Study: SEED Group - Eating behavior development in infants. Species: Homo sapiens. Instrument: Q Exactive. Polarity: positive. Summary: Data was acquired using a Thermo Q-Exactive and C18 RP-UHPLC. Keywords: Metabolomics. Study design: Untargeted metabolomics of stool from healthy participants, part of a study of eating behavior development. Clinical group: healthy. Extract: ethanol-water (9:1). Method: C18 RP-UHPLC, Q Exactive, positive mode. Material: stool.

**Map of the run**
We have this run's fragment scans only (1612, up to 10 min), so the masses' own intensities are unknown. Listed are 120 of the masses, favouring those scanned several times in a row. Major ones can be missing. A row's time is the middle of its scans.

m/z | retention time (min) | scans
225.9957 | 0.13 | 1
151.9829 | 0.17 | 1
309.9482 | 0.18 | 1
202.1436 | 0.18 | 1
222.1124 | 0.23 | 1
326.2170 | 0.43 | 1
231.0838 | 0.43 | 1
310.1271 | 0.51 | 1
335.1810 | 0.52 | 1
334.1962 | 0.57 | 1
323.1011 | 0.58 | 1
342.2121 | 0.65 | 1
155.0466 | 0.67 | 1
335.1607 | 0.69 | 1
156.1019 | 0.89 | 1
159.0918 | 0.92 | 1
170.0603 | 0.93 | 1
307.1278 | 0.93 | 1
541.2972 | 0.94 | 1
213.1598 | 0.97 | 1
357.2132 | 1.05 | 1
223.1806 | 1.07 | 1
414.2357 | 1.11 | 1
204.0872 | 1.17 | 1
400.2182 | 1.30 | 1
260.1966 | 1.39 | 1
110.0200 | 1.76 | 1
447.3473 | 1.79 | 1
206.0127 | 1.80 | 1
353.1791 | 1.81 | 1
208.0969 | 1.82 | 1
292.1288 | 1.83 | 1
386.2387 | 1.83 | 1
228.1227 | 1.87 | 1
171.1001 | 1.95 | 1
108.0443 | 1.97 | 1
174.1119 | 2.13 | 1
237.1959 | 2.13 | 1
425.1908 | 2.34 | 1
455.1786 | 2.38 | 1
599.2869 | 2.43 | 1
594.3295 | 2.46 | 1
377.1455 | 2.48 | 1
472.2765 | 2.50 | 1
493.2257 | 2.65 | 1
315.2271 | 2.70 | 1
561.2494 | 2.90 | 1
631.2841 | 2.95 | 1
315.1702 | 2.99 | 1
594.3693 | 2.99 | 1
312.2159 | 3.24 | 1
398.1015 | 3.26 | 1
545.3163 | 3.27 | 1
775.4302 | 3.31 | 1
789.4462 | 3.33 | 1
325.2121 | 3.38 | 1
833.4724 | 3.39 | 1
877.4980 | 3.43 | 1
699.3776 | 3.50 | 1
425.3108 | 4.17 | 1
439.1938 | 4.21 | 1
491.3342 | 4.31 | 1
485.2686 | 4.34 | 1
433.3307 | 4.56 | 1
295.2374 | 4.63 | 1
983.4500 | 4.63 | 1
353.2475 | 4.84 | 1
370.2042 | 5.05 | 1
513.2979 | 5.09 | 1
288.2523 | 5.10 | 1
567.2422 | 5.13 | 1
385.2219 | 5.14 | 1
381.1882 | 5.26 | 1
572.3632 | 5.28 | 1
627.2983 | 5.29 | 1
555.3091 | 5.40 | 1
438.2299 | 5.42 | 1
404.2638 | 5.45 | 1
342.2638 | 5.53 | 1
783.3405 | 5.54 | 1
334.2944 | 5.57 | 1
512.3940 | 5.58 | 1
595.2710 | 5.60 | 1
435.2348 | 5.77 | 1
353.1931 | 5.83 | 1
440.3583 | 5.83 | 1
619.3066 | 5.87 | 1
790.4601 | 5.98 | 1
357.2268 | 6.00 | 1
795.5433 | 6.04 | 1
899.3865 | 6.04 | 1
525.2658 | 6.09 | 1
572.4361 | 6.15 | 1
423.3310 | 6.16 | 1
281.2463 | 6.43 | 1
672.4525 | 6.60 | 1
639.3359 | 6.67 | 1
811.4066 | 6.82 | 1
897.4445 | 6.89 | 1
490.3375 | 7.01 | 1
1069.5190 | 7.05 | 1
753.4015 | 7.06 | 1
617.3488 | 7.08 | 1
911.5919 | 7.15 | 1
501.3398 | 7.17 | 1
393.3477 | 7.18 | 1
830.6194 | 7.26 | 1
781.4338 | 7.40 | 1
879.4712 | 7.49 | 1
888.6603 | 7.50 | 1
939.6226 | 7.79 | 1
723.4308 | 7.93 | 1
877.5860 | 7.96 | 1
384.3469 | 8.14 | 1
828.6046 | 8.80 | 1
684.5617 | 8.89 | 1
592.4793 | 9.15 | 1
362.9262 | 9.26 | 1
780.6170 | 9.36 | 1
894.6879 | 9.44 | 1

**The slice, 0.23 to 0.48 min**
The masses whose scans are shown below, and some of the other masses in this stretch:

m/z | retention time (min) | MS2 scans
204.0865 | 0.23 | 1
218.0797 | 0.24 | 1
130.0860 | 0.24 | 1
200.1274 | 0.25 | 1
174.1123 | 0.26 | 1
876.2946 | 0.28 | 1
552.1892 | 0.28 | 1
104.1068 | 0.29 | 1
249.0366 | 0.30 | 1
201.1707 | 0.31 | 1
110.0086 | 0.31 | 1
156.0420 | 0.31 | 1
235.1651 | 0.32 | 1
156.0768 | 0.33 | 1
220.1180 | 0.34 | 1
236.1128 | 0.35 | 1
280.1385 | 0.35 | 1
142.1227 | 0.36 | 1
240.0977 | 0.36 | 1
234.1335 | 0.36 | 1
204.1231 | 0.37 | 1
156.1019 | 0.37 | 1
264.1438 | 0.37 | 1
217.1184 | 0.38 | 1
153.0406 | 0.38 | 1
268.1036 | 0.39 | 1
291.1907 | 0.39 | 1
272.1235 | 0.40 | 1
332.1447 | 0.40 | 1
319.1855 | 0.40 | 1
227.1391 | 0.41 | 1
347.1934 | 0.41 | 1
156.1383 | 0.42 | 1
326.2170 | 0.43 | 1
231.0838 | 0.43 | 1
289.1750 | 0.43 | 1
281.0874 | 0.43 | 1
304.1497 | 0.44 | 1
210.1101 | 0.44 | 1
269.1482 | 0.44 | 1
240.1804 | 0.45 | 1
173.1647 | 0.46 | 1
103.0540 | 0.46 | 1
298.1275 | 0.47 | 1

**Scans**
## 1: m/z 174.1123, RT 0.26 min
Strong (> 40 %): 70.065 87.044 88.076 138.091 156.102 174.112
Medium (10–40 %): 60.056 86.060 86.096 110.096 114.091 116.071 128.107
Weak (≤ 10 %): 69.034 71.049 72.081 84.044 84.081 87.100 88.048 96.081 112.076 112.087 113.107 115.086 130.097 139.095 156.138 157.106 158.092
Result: Level 3: related to the [M+H]+ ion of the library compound, CC(CO)NCCCC(=O)O, with +C (+12.0000 Da). Formula C8H15NO3, [M+H]+. The formula is firmer than the structure.
Fragment ions:
69.034 = C4H5O+ loss of C4H11NO2
70.065 = C4H8N+ loss of C4H8O3
86.060 = C4H8NO+ loss of C4H8O2
87.044 = C4H7O2+ loss of C4H9NO
88.076 = C4H10NO+ loss of C4H6O2
110.096 = C7H12N+ loss of CH2O2 + H2O
114.091 = C6H12NO+ loss of C2H4O2
116.071 = C5H10NO2+ loss of C3H6O
138.091 = C8H12NO+ loss of 2 H2O
156.102 = C8H14NO2+ loss of H2O
174.112 = precursor

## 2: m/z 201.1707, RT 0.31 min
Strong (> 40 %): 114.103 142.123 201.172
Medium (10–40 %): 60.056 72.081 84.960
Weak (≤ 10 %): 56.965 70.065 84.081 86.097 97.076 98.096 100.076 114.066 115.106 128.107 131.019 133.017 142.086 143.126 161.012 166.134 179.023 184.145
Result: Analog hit: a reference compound | CC(O)CNCCc1c[nH]cn1 | [M+NH4]+ | delta +14.0157 | +CH2. Formula C9H17N3O, [M+NH4]+. Probably one more CH2 (methylated form or homolog); the site is not known. The formula is firmer than the structure.
Fragment ions:
70.065 = C4H8N+ loss of C5H13N3O
72.081 = C4H10N+ loss of C5H11N3O
84.081 = C5H10N+ loss of C4H11N3O
86.097 = C5H12N+ loss of C4H9N3O
97.076 = C5H9N2+ loss of C4H12N2O
100.076 = C5H10NO+ loss of C4H11N3
114.103 = C5H12N3+ loss of C4H9NO
128.107 = C7H14NO+ loss of C2H7N3
142.123 = C8H16NO+ loss of CH5N3
166.134 = C9H16N3+ loss of H2O + NH3
184.145 = C9H18N3O+ loss of NH3
201.172 = precursor

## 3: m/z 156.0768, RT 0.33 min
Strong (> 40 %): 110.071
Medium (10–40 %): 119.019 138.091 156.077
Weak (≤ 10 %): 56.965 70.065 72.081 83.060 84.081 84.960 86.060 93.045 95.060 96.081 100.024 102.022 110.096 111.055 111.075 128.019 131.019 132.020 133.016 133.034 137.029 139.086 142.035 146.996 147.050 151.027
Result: Likely formula C6H9N3O2 ([M+H]+, ion C6H10N3O2+). Estimated probability 0.90.
Fragment ions:
83.060 = C4H7N2+ loss of C2H3NO2
86.060 = C4H8NO+ loss of C2H2N2O
95.060 = C5H7N2+ loss of CH3NO2
110.071 = C5H8N3+ loss of CH2O2
111.055 = C5H7N2O+ loss of CH3NO
156.077 = precursor
Possible structures for C6H9N3O2 [M+H]+ (probability):
0.35 histidine, NC(Cc1c[nH]cn1)C(=O)O
0.04 Cc1ncc(N)n1CC(=O)O (in silico)
0.03 3-Imidazolyl-alanine, NC(Cc1ncc[nH]1)C(=O)O
0.58 none of these

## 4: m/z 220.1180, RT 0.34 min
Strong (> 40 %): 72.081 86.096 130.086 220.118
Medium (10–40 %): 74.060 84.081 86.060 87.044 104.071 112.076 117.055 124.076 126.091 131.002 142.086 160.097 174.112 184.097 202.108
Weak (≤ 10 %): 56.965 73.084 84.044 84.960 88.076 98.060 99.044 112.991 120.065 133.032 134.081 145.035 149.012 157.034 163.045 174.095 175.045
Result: Likely formula C9H17NO5 ([M+H]+, ion C9H18NO5+). Estimated probability 0.95.
Fragment ions:
72.081 = C4H10N+ loss of C5H8O5
74.060 = C3H8NO+ loss of C6H10O4
84.044 = C4H6NO+ loss of C5H12O4
84.081 = C5H10N+ loss of C4H8O5
86.060 = C4H8NO+ loss of C5H10O4
86.096 = C5H12N+ loss of C4H6O5
87.044 = C4H7O2+ loss of C5H11NO3
88.076 = C4H10NO+ loss of C5H8O4
98.060 = C5H8NO+ loss of C4H10O4
99.044 = C5H7O2+ loss of C4H11NO3
104.071 = C4H10NO2+ loss of C5H8O3
112.076 = C6H10NO+ loss of C3H8O4
117.055 = C5H9O3+ loss of C4H9NO2
120.065 = C4H10NO3+ loss of C5H8O2
124.076 = C7H10NO+
126.091 = C7H12NO+ loss of C2H6O4
130.086 = C6H12NO2+ loss of C3H6O3
134.081 = C5H12NO3+ loss of C4H6O2
142.086 = C7H12NO2+ loss of C2H6O3
160.097 = C7H14NO3+ loss of C2H4O2
174.112 = C8H16NO3+ loss of CH2O2
184.097 = C9H14NO3+ loss of 2 H2O
202.108 = C9H16NO4+ loss of H2O
220.118 = precursor

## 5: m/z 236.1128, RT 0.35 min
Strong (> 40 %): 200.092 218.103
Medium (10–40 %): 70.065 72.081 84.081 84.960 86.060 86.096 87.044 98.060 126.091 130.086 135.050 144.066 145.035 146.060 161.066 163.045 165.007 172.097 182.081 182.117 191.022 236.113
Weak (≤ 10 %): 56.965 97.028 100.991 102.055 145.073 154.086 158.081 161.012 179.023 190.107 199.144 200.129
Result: Likely formula C9H17NO6 ([M+H]+, ion C9H18NO6+). Estimated probability 0.94.
Fragment ions:
70.065 = C4H8N+ loss of C5H10O6
72.081 = C4H10N+ loss of C5H8O6
84.081 = C5H10N+ loss of C4H8O6
86.060 = C4H8NO+ loss of C5H10O5
86.096 = C5H12N+ loss of C4H6O6
87.044 = C4H7O2+ loss of C5H11NO4
97.028 = C5H5O2+
98.060 = C5H8NO+ loss of C4H10O5
102.055 = C4H8NO2+ loss of C5H10O4
126.091 = C7H12NO+ loss of C2H6O5
130.086 = C6H12NO2+ loss of C3H6O4
144.066 = C6H10NO3+ loss of C3H8O3
146.060 = C9H8NO+
154.086 = C8H12NO2+
158.081 = C7H12NO3+ loss of C2H6O3
172.097 = C8H14NO3+ loss of CH2O2 + H2O
182.081 = C9H12NO3+ loss of 3 H2O
190.107 = C8H16NO4+ loss of CH2O2
200.092 = C9H14NO4+ loss of 2 H2O
218.103 = C9H16NO5+ loss of H2O
236.113 = precursor

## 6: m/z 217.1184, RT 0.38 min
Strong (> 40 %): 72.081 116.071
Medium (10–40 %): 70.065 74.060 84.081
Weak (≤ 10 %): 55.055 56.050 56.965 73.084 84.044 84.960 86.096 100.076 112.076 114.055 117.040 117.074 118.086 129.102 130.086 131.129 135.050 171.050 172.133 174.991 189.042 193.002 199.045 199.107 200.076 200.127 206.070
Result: Likely formula C9H16N2O4 ([M+H]+, ion C9H17N2O4+). Estimated probability 0.98. Likely class: Carboxylic acids and derivatives.
Fragment ions:
55.055 = C4H7+ loss of C5H10N2O4
70.065 = C4H8N+ loss of C5H9NO4
72.081 = C4H10N+ loss of C5H7NO4
74.060 = C3H8NO+ loss of C6H9NO3
84.081 = C5H10N+ loss of C4H7NO4
86.096 = C5H12N+ loss of C4H5NO4
100.076 = C5H10NO+ loss of C4H7NO3
116.071 = C5H10NO2+ loss of C4H7NO2
129.102 = C6H13N2O+ loss of C3H4O3
130.086 = C6H12NO2+ loss of C3H5NO2
199.107 = C9H15N2O3+ loss of H2O

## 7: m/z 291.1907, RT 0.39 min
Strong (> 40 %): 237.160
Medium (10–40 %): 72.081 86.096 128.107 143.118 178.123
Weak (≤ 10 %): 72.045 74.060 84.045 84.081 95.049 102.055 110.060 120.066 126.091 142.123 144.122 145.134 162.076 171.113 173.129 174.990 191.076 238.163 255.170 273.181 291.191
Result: Likely formula C13H26N2O5 ([M+H]+, ion C13H27N2O5+). A better scan would help confirm this. Estimated probability 0.88.
Fragment ions:
72.081 = C4H10N+
84.081 = C5H10N+
86.096 = C5H12N+
95.049 = C6H7O+
102.055 = C4H8NO2+ loss of C9H19NO3
110.060 = C6H8NO+
128.107 = C7H14NO+ loss of C6H13NO4
143.118 = C7H15N2O+ loss of C6H12O4
145.134 = C7H17N2O+ loss of C6H10O4
171.113 = C8H15N2O2+ loss of C5H12O3
178.123 = C11H16NO+
237.160 = C13H21N2O2+ loss of 3 H2O
273.181 = C13H25N2O4+ loss of H2O
291.191 = precursor

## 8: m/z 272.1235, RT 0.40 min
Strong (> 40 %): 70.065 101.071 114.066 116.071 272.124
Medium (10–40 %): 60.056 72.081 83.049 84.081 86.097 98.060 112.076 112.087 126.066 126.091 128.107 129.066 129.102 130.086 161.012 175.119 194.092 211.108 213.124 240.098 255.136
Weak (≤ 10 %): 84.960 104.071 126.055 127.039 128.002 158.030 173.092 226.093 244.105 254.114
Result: Ion formula probably C11H18N3O5+. A better scan would help confirm this. Estimated probability 0.78.
Fragment ions:
70.065 = C4H8N+
72.081 = C4H10N+
83.049 = C5H7O+ loss of C6H11N3O4
84.081 = C5H10N+ loss of C6H8N2O5
86.097 = C5H12N+ loss of C6H6N2O5
98.060 = C5H8NO+ loss of C6H10N2O4
101.071 = C4H9N2O+ loss of C7H9NO4
104.071 = C4H10NO2+ loss of C7H8N2O3
112.076 = C6H10NO+ loss of C5H8N2O4
112.087 = C5H10N3+ loss of C6H8O5
114.066 = C4H8N3O+ loss of C7H10O4
116.071 = C5H10NO2+ loss of C6H8N2O3
126.055 = C6H8NO2+ loss of C5H10N2O3
126.066 = C5H8N3O+ loss of C6H10O4
126.091 = C7H12NO+ loss of C4H6N2O4
127.039 = C6H7O3+ loss of C5H11N3O2
128.107 = C7H14NO+ loss of C4H4N2O4
129.066 = C5H9N2O2+ loss of C6H9NO3
129.102 = C6H13N2O+ loss of C5H5NO4
130.086 = C6H12NO2+ loss of C5H6N2O3
173.092 = C7H13N2O3+ loss of C4H5NO2
194.092 = C9H12N3O2+ loss of C2H6O3
211.108 = C10H15N2O3+ loss of CH3NO2
213.124 = C10H17N2O3+ loss of CHNO2
240.098 = C10H14N3O4+ loss of CH4O
244.105 = C10H16N2O5+•
254.114 = C11H16N3O4+ loss of H2O
272.124 = precursor

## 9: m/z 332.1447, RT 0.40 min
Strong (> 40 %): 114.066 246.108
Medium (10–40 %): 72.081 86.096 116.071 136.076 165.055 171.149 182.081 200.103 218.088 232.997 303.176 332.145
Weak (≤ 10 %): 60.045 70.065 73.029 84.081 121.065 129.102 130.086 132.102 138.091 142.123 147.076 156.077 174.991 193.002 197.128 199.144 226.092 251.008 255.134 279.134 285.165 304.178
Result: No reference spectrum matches. Ranked ion formulas (unconfirmed): C13H22N3O7+ 0.39. Losses from the precursor: C5H8O4 to 200.103. Fragments with one fitting formula: 171.149 C9H19N2O+, 156.077 C6H10N3O2+, 147.076 C5H11N2O3+, 138.091 C8H12NO+, 136.076 C8H10NO+, 132.102 C6H14NO2+, 129.102 C6H13N2O+, 121.065 C8H9O+, 116.071 C5H10NO2+, 114.066 C4H8N3O+, 86.096 C5H12N+, 84.081 C5H10N+, 73.029 C3H5O2+, 72.081 C4H10N+, 70.065 C4H8N+. Commonly read as 136.076 (tyrosine immonium), 86.096 (leucine or isoleucine immonium), though other structures fit.

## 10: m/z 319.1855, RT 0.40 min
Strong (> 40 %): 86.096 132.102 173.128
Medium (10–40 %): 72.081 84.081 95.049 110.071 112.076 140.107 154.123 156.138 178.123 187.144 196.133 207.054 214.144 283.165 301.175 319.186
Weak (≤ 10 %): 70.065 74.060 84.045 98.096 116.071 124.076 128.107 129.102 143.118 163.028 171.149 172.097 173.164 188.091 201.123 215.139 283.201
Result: Ion formula probably C14H27N2O6+. A better scan would help confirm this. Estimated probability 0.78.
Fragment ions:
70.065 = C4H8N+
72.081 = C4H10N+
74.060 = C3H8NO+
84.045 = C4H6NO+
84.081 = C5H10N+
86.096 = C5H12N+
95.049 = C6H7O+
98.096 = C6H12N+
112.076 = C6H10NO+
116.071 = C5H10NO2+
124.076 = C7H10NO+ loss of C7H17NO5
128.107 = C7H14NO+ loss of C7H13NO5
129.102 = C6H13N2O+ loss of C8H14O5
132.102 = C6H14NO2+ loss of C8H13NO4
140.107 = C8H14NO+ loss of C6H13NO5
143.118 = C7H15N2O+ loss of C7H12O5
154.123 = C9H16NO+ loss of C5H11NO5
156.138 = C9H18NO+ loss of C5H9NO5
171.149 = C9H19N2O+ loss of C5H8O5
172.097 = C8H14NO3+ loss of C6H13NO3
173.128 = C8H17N2O2+ loss of C6H10O4
173.164 = C9H21N2O+ loss of C5H6O5
178.123 = C11H16NO+
187.144 = C9H19N2O2+ loss of C5H8O4
188.091 = C8H14NO4+ loss of C6H13NO2
196.133 = C11H18NO2+ loss of C3H9NO4
201.123 = C9H17N2O3+ loss of C5H10O3
214.144 = C11H20NO3+ loss of C3H7NO3
215.139 = C10H19N2O3+ loss of C4H8O3
283.165 = C14H23N2O4+ loss of 2 H2O
301.175 = C14H25N2O5+ loss of H2O
319.186 = precursor

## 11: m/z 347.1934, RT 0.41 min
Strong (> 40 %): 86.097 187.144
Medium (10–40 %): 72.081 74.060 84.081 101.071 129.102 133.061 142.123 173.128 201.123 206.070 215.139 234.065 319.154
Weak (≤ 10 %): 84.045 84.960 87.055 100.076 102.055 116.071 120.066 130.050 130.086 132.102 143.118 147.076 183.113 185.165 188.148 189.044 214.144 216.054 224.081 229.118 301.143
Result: Likely formula C14H26N4O6 ([M+H]+, ion C14H27N4O6+). Estimated probability 0.95.
Fragment ions:
72.081 = C4H10N+
74.060 = C3H8NO+
84.045 = C4H6NO+
84.081 = C5H10N+
86.097 = C5H12N+
87.055 = C3H7N2O+
100.076 = C5H10NO+
101.071 = C4H9N2O+
102.055 = C4H8NO2+
116.071 = C5H10NO2+
120.066 = C4H10NO3+
129.102 = C6H13N2O+
130.050 = C5H8NO3+
132.102 = C6H14NO2+
133.061 = C4H9N2O3+
142.123 = C8H16NO+
143.118 = C7H15N2O+
147.076 = C5H11N2O3+
173.128 = C8H17N2O2+ loss of C6H10N2O4
183.113 = C9H15N2O2+ loss of C5H12N2O4
187.144 = C9H19N2O2+ loss of C5H8N2O4
201.123 = C9H17N2O3+ loss of C5H10N2O3
214.144 = C11H20NO3+ loss of C3H7N3O3
215.139 = C10H19N2O3+ loss of C4H8N2O3
229.118 = C10H17N2O4+ loss of C4H10N2O2

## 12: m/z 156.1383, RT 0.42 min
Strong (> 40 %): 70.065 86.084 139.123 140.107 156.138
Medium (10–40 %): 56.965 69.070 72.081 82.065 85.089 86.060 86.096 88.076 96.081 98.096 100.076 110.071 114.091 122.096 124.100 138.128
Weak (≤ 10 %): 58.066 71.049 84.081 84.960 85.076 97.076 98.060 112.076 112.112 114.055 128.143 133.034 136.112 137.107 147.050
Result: Likely formula C9H17NO ([M+H]+, ion C9H18NO+). Estimated probability 0.76.
Fragment ions:
58.066 = C3H8N+ loss of C6H10O
69.070 = C5H9+ loss of C4H9NO
70.065 = C4H8N+ loss of C5H10O
71.049 = C4H7O+ loss of C5H11N
72.081 = C4H10N+ loss of C5H8O
82.065 = C5H8N+ loss of C4H10O
84.081 = C5H10N+ loss of C4H8O
86.060 = C4H8NO+ loss of C5H10
86.096 = C5H12N+ loss of C4H6O
88.076 = C4H10NO+ loss of C5H8
96.081 = C6H10N+ loss of C3H8O
98.060 = C5H8NO+ loss of C4H10
98.096 = C6H12N+ loss of C3H6O
100.076 = C5H10NO+ loss of C4H8
112.076 = C6H10NO+ loss of C3H8
112.112 = C7H14N+ loss of C2H4O
114.091 = C6H12NO+ loss of C3H6
122.096 = C8H12N+
128.143 = C8H18N+ loss of CO
138.128 = C9H16N+ loss of H2O
140.107 = C8H14NO+ loss of CH4
156.138 = precursor

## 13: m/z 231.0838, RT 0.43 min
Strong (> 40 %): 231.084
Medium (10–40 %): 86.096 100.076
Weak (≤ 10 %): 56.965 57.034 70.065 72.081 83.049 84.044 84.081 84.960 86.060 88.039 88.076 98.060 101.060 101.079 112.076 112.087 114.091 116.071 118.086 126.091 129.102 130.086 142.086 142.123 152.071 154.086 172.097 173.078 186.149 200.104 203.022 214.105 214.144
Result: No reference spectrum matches. No formula scored well. Fragments with one fitting formula: 154.086 C8H12NO2+, 152.071 C8H10NO2+, 126.091 C7H12NO+, 112.087 C5H10N3+, 112.076 C6H10NO+, 101.060 C5H9O2+, 100.076 C5H10NO+, 98.060 C5H8NO+, 88.076 C4H10NO+, 88.039 C3H6NO2+, 86.060 C4H8NO+, 84.081 C5H10N+, 84.044 C4H6NO+, 72.081 C4H10N+, 70.065 C4H8N+, 57.034 C3H5O+. Commonly read as 84.081 (lysine or pipecolate immonium), 70.065 (proline immonium), though other structures fit.

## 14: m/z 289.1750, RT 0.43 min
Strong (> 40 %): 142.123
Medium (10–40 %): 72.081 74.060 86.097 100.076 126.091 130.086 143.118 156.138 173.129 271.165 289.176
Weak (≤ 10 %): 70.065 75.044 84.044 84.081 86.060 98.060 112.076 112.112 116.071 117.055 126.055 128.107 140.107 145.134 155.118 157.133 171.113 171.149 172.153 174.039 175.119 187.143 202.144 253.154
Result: Likely formula C13H24N2O5 ([M+H]+, ion C13H25N2O5+). Estimated probability 0.92. Likely class: Carboxylic acids and derivatives.
Fragment ions:
70.065 = C4H8N+
72.081 = C4H10N+
74.060 = C3H8NO+
84.044 = C4H6NO+
84.081 = C5H10N+
86.060 = C4H8NO+
86.097 = C5H12N+
100.076 = C5H10NO+ loss of C8H15NO4
112.076 = C6H10NO+ loss of C7H15NO4
112.112 = C7H14N+ loss of C6H11NO5
116.071 = C5H10NO2+ loss of C8H15NO3
117.055 = C5H9O3+ loss of C8H16N2O2
126.055 = C6H8NO2+ loss of C7H17NO3
126.091 = C7H12NO+ loss of C6H13NO4
128.107 = C7H14NO+ loss of C6H11NO4
130.086 = C6H12NO2+ loss of C7H13NO3
140.107 = C8H14NO+ loss of C5H11NO4
142.123 = C8H16NO+ loss of C5H9NO4
143.118 = C7H15N2O+ loss of C6H10O4
145.134 = C7H17N2O+ loss of C6H8O4
155.118 = C8H15N2O+ loss of C5H10O4
156.138 = C9H18NO+ loss of C4H7NO4
171.113 = C8H15N2O2+ loss of C5H10O3
171.149 = C9H19N2O+ loss of C4H6O4
173.129 = C8H17N2O2+ loss of C5H8O3
253.154 = C13H21N2O3+ loss of 2 H2O
271.165 = C13H23N2O4+ loss of H2O
289.176 = precursor

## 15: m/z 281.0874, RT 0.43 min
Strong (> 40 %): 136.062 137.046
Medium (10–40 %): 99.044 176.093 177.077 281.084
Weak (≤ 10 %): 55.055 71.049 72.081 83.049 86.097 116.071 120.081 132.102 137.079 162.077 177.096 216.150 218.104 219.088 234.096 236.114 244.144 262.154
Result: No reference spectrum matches. No formula scored well. Fragments with one fitting formula: 162.077 C7H8N5+, 137.046 C5H5N4O+, 136.062 C5H6N5+, 99.044 C5H7O2+. Commonly read as 136.062 (protonated adenine), though other structures fit.

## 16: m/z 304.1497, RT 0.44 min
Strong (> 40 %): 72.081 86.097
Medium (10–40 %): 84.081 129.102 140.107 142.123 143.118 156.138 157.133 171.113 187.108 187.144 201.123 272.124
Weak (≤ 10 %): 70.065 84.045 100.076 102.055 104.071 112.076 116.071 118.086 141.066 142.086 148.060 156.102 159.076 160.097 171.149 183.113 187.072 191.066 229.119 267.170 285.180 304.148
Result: Likely formula C12H21N3O6 ([M+H]+, ion C12H22N3O6+). Estimated probability 0.92.
Fragment ions:
70.065 = C4H8N+
72.081 = C4H10N+
84.045 = C4H6NO+
84.081 = C5H10N+
86.097 = C5H12N+
100.076 = C5H10NO+
102.055 = C4H8NO2+
104.071 = C4H10NO2+
112.076 = C6H10NO+ loss of C6H12N2O5
116.071 = C5H10NO2+ loss of C7H12N2O4
118.086 = C5H12NO2+ loss of C7H10N2O4
129.102 = C6H13N2O+ loss of C6H9NO5
140.107 = C8H14NO+ loss of C4H8N2O5
141.066 = C6H9N2O2+ loss of C6H13NO4
142.086 = C7H12NO2+ loss of C5H10N2O4
142.123 = C8H16NO+ loss of C4H6N2O5
143.118 = C7H15N2O+ loss of C5H7NO5
148.060 = C5H10NO4+ loss of C7H12N2O2
156.102 = C8H14NO2+ loss of C4H8N2O4
156.138 = C9H18NO+ loss of C3H4N2O5
157.133 = C8H17N2O+ loss of C4H5NO5
159.076 = C6H11N2O3+ loss of C6H11NO3
160.097 = C7H14NO3+ loss of C5H8N2O3
171.113 = C8H15N2O2+ loss of C4H7NO4
171.149 = C9H19N2O+ loss of C3H3NO5
183.113 = C9H15N2O2+ loss of C3H7NO4
187.072 = C7H11N2O4+ loss of C5H11NO2
187.108 = C8H15N2O3+ loss of C4H7NO3
187.144 = C9H19N2O2+ loss of C3H3NO4
191.066 = C6H11N2O5+ loss of C6H11NO
201.123 = C9H17N2O3+ loss of C3H5NO3
229.119 = C10H17N2O4+ loss of C2H5NO2
272.124 = C11H18N3O5+ loss of CH4O
304.148 = precursor

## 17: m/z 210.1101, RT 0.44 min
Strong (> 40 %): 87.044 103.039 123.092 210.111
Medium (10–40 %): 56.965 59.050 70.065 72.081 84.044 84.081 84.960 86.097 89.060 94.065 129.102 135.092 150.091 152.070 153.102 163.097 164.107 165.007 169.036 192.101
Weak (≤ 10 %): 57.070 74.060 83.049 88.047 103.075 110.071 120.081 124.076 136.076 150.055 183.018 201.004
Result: Ion formula probably C9H17NNaO3+. This ion alone may not settle the call. Estimated probability 0.82.
Fragment ions:
57.070 = C4H9+ loss of C5H8NNaO3
59.050 = C3H7O+ loss of C6H10NNaO2
70.065 = C4H8N+ loss of C5H9NaO3
72.081 = C4H10N+ loss of C5H7NaO3
74.060 = C3H8NO+ loss of C6H9NaO2
83.049 = C5H7O+ loss of C4H10NNaO2
84.044 = C4H6NO+ loss of C5H11NaO2
84.081 = C5H10N+ loss of C4H7NaO3
86.097 = C5H12N+ loss of C4H5NaO3
87.044 = C4H7O2+ loss of C5H10NNaO
89.060 = C4H9O2+ loss of C5H8NNaO
94.065 = C6H8N+
103.039 = C4H7O3+ loss of C5H10NNa
103.075 = C5H11O2+ loss of C4H6NNaO
120.081 = C8H10N+
124.076 = C7H10NO+
136.076 = C8H10NO+
150.091 = C9H12NO+
210.111 = precursor

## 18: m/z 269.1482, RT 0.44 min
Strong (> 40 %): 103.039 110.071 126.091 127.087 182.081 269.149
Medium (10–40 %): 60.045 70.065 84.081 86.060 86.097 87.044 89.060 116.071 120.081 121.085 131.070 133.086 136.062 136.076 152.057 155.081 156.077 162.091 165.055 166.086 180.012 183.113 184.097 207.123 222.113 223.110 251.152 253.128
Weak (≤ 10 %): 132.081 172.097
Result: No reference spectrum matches. No formula scored well. Fragments with one fitting formula: 172.097 C8H14NO3+, 155.081 C7H11N2O2+, 136.076 C8H10NO+, 136.062 C5H6N5+, 132.081 C9H10N+, 131.070 C6H11O3+, 127.087 C6H11N2O+, 126.091 C7H12NO+, 120.081 C8H10N+, 116.071 C5H10NO2+, 110.071 C5H8N3+, 103.039 C4H7O3+, 89.060 C4H9O2+, 87.044 C4H7O2+, 86.097 C5H12N+, 86.060 C4H8NO+, 84.081 C5H10N+, 70.065 C4H8N+, 60.045 C2H6NO+. Commonly read as 136.076 (tyrosine immonium), 136.062 (protonated adenine), 120.081 (phenylalanine immonium), though other structures fit.

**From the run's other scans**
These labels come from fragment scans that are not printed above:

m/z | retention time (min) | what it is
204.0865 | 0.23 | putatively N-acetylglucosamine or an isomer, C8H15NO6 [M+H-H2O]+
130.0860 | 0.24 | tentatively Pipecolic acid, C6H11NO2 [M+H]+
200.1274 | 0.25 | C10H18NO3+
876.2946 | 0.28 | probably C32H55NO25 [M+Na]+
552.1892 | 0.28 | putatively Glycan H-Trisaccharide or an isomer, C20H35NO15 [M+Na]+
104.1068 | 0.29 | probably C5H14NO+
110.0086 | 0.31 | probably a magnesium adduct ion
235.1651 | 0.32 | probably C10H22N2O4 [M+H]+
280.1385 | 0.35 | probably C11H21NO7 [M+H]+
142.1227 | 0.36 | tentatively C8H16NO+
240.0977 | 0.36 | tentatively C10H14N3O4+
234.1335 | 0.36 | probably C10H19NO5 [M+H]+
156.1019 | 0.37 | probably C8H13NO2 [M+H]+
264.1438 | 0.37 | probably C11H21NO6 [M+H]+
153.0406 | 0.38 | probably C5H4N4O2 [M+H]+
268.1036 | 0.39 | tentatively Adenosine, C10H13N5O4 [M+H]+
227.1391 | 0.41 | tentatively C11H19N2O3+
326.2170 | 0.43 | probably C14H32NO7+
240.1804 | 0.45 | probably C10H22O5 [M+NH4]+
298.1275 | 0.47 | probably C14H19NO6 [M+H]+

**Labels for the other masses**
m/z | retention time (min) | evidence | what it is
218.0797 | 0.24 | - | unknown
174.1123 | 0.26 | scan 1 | probably C8H15NO3 [M+H]+
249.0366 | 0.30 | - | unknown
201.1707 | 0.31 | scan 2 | probably C9H17N3O [M+NH4]+
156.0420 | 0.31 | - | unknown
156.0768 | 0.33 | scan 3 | probably C6H9N3O2 [M+H]+
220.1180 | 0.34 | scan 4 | probably C9H17NO5 [M+H]+
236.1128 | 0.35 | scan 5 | probably C9H17NO6 [M+H]+
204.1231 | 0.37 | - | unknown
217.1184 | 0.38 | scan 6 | probably C9H16N2O4 [M+H]+
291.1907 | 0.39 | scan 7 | probably C13H26N2O5 [M+H]+
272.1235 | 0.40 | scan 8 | tentatively C11H18N3O5+
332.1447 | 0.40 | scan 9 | unknown
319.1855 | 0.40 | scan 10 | tentatively C14H27N2O6+
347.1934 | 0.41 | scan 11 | probably C14H26N4O6 [M+H]+
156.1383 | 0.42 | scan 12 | probably C9H17NO [M+H]+
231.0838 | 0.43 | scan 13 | unknown
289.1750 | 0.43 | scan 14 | probably C13H24N2O5 [M+H]+
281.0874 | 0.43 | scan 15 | unknown
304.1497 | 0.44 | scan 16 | probably C12H21N3O6 [M+H]+
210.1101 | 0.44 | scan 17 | tentatively C9H17NNaO3+
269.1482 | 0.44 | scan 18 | unknown
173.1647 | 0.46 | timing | probably [M+NH4]+ of the molecule that gives 156.1383 (C9H17NO)
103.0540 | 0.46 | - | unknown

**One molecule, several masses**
- At 0.42 min, 2 masses probably come from one molecule, C9H17NO: 156.1383 [M+H]+ and 173.1647 [M+NH4]+.